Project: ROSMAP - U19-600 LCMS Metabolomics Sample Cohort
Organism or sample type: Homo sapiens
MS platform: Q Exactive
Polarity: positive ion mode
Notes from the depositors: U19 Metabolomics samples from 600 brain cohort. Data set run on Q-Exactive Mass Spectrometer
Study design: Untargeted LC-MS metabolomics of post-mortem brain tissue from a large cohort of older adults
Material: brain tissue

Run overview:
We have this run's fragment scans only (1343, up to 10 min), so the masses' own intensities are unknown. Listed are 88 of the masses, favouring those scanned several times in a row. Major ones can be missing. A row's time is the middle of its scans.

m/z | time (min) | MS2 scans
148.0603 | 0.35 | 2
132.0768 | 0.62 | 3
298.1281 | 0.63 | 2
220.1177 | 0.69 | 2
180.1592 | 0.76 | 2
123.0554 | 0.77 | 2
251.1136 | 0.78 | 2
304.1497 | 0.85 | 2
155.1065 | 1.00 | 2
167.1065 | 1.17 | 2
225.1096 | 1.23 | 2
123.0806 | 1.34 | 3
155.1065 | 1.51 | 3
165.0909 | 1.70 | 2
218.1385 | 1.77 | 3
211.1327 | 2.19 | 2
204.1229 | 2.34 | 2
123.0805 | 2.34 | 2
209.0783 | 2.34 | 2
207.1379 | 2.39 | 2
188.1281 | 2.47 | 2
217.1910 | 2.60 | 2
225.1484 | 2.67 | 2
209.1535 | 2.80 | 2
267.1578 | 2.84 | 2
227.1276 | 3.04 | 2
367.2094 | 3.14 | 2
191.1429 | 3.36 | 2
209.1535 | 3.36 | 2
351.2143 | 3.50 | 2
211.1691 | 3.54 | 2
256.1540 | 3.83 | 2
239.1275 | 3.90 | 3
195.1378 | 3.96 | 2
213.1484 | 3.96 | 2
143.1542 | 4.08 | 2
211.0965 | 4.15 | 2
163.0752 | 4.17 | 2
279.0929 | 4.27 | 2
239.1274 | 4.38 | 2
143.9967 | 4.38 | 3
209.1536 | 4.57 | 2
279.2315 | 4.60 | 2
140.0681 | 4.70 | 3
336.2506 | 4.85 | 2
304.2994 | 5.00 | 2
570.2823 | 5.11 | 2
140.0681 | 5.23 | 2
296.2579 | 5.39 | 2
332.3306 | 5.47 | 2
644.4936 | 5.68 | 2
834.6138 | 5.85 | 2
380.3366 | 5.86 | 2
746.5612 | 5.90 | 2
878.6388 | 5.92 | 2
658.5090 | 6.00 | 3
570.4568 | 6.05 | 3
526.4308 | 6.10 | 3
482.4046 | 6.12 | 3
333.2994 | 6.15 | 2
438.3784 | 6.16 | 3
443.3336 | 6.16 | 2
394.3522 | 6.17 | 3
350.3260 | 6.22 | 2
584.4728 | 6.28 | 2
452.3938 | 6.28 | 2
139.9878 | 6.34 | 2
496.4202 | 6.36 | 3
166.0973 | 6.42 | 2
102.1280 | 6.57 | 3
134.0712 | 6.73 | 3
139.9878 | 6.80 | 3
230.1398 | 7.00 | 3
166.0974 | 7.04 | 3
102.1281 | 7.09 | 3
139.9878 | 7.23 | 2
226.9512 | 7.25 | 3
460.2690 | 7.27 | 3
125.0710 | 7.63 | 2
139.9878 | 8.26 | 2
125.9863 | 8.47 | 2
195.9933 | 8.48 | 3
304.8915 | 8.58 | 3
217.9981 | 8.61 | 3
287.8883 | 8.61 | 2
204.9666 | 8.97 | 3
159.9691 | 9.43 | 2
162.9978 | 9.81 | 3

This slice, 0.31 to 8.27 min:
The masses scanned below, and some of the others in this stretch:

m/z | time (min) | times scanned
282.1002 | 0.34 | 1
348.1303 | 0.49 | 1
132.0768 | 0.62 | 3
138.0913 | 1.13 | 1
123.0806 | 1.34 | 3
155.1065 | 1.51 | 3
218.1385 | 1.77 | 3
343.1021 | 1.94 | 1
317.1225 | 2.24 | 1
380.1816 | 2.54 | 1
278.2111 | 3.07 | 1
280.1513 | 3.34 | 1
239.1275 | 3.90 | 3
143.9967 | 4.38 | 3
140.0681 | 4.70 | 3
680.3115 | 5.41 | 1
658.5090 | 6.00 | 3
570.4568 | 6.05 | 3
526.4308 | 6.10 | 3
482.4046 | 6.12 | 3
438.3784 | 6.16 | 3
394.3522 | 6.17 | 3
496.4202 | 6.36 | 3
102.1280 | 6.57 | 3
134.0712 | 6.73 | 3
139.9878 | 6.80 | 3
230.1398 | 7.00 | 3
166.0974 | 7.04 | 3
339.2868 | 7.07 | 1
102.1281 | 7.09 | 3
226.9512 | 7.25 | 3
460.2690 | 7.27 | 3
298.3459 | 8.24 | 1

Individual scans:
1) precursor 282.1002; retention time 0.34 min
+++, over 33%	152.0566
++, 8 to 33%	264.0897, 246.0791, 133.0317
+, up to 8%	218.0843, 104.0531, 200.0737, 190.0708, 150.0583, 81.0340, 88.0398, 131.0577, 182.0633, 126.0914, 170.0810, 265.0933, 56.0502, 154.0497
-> C10H20NO6S+; most likely C10H19NO6S as [M+H]+. No structure assigned. A better scan would help confirm this.
Annotated peaks: 81.0340 C5H5O+; 88.0398 C3H6NO2+ loss of C7H14O4S; 104.0531 C4H10NS+ loss of C6H10O6; 133.0317 C5H9O2S+ loss of C5H11NO4; 150.0583 C5H12NO2S+ loss of C5H8O4; 152.0566 C4H10NO5+ loss of C6H10OS; 190.0708 C7H12NO5+ loss of C3H8OS; 200.0737 C9H14NO2S+; 218.0843 C9H16NO3S+ loss of CH2O2 + H2O; 246.0791 C10H16NO4S+ loss of 2 H2O; 264.0897 C10H18NO5S+ loss of H2O
Structure candidates for C10H19NO6S [M+H]+, most likely first: CSCCC(NC(=O)C(O)CC(O)CO)C(=O)O (in silico) 0.07; CSCCC(NCC(=O)C(O)C(O)CO)C(=O)O 0.04; none of these 0.89

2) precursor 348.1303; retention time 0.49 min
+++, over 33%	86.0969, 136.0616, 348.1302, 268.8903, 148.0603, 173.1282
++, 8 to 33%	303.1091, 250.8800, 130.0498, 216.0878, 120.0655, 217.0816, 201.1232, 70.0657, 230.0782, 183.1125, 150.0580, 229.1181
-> Tentative composition C15H18N5O5+. This spectrum alone may not be enough to confirm it.
Annotated peaks: 70.0657 C4H8N+; 86.0969 C5H12N+; 120.0655 C4H10NO3+; 130.0498 C5H8NO3+; 148.0603 C5H10NO4+; 183.1125 C9H15N2O2+ loss of C6H3N3O3; 216.0878 C10H10N5O+ loss of C5H8O4; 217.0816 C8H13N2O5+ loss of C7H5N3; 230.0782 C8H12N3O5+ loss of C7H6N2; 303.1091 C14H15N4O4+ loss of CH3NO; 348.1302 C15H18N5O5+ (precursor)
Structure candidates for C15H17N5O5 [M+H]+, most likely first: Kinetin Riboside, OCC1OC(n2cnc3c(NCc4ccco4)ncnc32)C(O)C1O 0.24; none of these 0.76

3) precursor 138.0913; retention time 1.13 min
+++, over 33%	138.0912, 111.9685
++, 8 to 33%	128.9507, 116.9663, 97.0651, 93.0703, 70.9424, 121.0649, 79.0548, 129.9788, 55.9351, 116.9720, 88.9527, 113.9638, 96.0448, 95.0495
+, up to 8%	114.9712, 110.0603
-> Tentative composition C8H12NO+. This spectrum alone may not be enough to confirm it.

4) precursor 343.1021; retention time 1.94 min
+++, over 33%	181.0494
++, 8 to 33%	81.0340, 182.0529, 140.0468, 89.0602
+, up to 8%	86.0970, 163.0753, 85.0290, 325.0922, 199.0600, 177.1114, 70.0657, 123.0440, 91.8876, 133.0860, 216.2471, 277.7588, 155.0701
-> Tentatively COc1cc(C(=O)OCC2OC(O)C(O)C(O)C2O)cc(OC)c1O or a related isomer (C15H20O10, [M+H-H2O]+).
Annotated peaks: 81.0340 C5H5O+; 85.0290 C4H5O2+; 89.0602 C4H9O2+; 123.0440 C7H7O2+; 133.0860 C6H13O3+; 155.0701 C8H11O3+ loss of C7H8O6; 163.0753 C10H11O2+ loss of C5H8O7; 181.0494 C9H9O4+ loss of C6H10O5; 199.0600 C9H11O5+ loss of C6H8O4; 325.0922 C15H17O8+ loss of H2O
Structure candidates for C15H20O10 [M+H-H2O]+, most likely first: COc1cc(C(=O)OCC2OC(O)C(O)C(O)C2O)cc(OC)c1O 0.34; Benzoic acid + 1O, 2MeO, O-Hex, COc1cc(C(=O)OC2OC(CO)C(O)C(O)C2O)cc(OC)c1O 0.05; none of these 0.61

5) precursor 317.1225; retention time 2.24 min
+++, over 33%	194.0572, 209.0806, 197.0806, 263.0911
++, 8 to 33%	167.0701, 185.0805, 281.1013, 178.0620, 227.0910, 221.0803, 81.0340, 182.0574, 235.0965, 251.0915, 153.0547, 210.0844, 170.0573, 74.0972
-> Mass differences fit 2 H2O to 281.1013, 3 H2O to 263.0911, C5H8O4 to 185.0805. Small ions: 153.0547 C8H9O3+, 81.0340 C5H5O+.

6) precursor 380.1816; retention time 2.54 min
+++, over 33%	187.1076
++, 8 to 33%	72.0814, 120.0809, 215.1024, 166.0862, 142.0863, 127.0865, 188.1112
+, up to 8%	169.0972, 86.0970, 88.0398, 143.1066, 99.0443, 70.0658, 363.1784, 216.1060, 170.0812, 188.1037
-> Tentatively Asp-Val-Phe, CC(C)C(NC(=O)C(N)CC(=O)O)C(=O)NC(Cc1ccccc1)C(=O)O or a related isomer (C18H25N3O6, [M+H]+).
Annotated peaks: 72.0814 C4H10N+; 86.0970 C5H12N+; 120.0809 C8H10N+; 127.0865 C6H11N2O+; 142.0863 C7H12NO2+; 166.0862 C9H12NO2+; 169.0972 C8H13N2O2+; 187.1076 C8H15N2O3+ loss of C10H11NO3; 215.1024 C9H15N2O4+ loss of C9H11NO2

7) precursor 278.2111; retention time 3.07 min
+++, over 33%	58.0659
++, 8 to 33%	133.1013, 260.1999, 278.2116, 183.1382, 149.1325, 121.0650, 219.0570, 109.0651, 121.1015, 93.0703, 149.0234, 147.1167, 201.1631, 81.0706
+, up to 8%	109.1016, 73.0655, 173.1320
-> C17H28NO2+; most likely C17H27NO2 as [M+H]+. No structure assigned.
Annotated peaks: 58.0659 C3H8N+; 73.0655 C4H9O+; 81.0706 C6H9+ loss of C11H19NO2; 93.0703 C7H9+ loss of C10H19NO2; 109.0651 C7H9O+ loss of C10H19NO; 109.1016 C8H13+ loss of C9H15NO2; 121.0650 C8H9O+ loss of C9H19NO; 121.1015 C9H13+ loss of C8H15NO2; 133.1013 C10H13+ loss of C7H15NO2; 147.1167 C11H15+ loss of C6H13NO2; 149.1325 C11H17+ loss of C6H11NO2; 173.1320 C13H17+ loss of C4H11NO2; 183.1382 C11H19O2+ loss of C6H9N; 201.1631 C15H21+ loss of C2H7NO2; 278.2116 C17H28NO2+ (precursor)

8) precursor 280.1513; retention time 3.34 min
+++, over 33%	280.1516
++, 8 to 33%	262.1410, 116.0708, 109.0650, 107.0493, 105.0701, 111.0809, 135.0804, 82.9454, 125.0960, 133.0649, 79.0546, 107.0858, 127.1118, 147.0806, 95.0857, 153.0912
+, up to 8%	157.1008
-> Tentative composition C13H23NNaO4+. Another ion of the same compound would help confirm this.
Annotated peaks: 79.0546 C6H7+; 95.0857 C7H11+ loss of C6H12NNaO4; 105.0701 C8H9+; 107.0493 C7H7O+; 107.0858 C8H11+ loss of C5H12NNaO4; 109.0650 C7H9O+ loss of C6H14NNaO3; 111.0809 C7H11O+ loss of C6H12NNaO3; 116.0708 C5H10NO2+ loss of C8H13NaO2; 125.0960 C8H13O+ loss of C5H10NNaO3; 127.1118 C8H15O+ loss of C5H8NNaO3; 133.0649 C9H9O+; 135.0804 C9H11O+; 147.0806 C10H11O+; 153.0912 C9H13O2+ loss of C4H10NNaO2; 157.1008 C12H13+; 262.1410 C13H21NNaO3+ loss of H2O; 280.1516 C13H23NNaO4+ (precursor)

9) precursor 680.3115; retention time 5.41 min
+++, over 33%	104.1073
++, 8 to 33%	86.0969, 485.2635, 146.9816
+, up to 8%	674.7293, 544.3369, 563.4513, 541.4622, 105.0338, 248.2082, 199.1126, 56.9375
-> Small ions: 104.1073 C5H14NO+, 86.0969 C5H12N+. Possible markers: 104.1073 (choline), 86.0969 (leucine or isoleucine immonium).

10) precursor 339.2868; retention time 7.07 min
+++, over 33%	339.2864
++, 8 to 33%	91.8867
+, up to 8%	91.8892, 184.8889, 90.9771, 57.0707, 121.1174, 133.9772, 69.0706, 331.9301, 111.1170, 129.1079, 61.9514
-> The ion is C19H40NaO3+. Another ion of the same compound would help confirm this.

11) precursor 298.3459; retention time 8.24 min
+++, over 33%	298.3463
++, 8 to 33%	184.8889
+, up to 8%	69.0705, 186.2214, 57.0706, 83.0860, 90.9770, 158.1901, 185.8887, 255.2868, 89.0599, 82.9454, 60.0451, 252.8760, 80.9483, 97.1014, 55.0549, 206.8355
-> Small ions: 97.1014 C7H13+, 89.0599 C4H9O2+, 83.0860 C6H11+.

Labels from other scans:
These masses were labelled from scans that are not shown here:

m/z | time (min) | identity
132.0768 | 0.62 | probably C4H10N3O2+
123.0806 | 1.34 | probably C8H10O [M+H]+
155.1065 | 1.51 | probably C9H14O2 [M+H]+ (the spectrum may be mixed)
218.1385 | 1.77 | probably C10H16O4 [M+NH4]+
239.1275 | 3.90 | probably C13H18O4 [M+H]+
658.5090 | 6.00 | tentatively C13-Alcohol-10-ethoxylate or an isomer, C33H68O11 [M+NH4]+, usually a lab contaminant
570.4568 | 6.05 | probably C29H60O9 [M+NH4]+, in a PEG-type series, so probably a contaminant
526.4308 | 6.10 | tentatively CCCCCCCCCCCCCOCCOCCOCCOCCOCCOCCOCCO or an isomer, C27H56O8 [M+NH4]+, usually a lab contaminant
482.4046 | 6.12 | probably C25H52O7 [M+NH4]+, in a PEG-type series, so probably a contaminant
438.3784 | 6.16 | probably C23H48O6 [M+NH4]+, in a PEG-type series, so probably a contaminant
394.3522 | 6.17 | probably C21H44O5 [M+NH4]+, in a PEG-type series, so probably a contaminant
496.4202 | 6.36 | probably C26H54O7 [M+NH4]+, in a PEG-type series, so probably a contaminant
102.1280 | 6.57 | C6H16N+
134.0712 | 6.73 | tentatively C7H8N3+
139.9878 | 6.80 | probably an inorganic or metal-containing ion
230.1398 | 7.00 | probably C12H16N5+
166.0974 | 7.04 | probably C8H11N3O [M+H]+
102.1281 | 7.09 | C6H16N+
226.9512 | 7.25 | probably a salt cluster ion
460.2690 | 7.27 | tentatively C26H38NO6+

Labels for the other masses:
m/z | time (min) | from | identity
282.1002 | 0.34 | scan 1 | probably C10H19NO6S [M+H]+
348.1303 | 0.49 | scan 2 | tentatively C15H18N5O5+
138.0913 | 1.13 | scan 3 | tentatively C8H12NO+
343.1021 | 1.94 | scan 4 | tentatively COc1cc(C(=O)OCC2OC(O)C(O)C(O)C2O)cc(OC)c1O or an isomer, C15H20O10 [M+H-H2O]+
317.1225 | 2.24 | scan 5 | unknown
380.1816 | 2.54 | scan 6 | tentatively Asp-Val-Phe or an isomer, C18H25N3O6 [M+H]+
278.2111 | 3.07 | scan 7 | probably C17H27NO2 [M+H]+
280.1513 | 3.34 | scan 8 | tentatively C13H23NNaO4+
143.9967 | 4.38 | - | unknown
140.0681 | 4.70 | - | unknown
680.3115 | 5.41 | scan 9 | unknown
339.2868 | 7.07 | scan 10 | probably C19H40NaO3+
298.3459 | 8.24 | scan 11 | unknown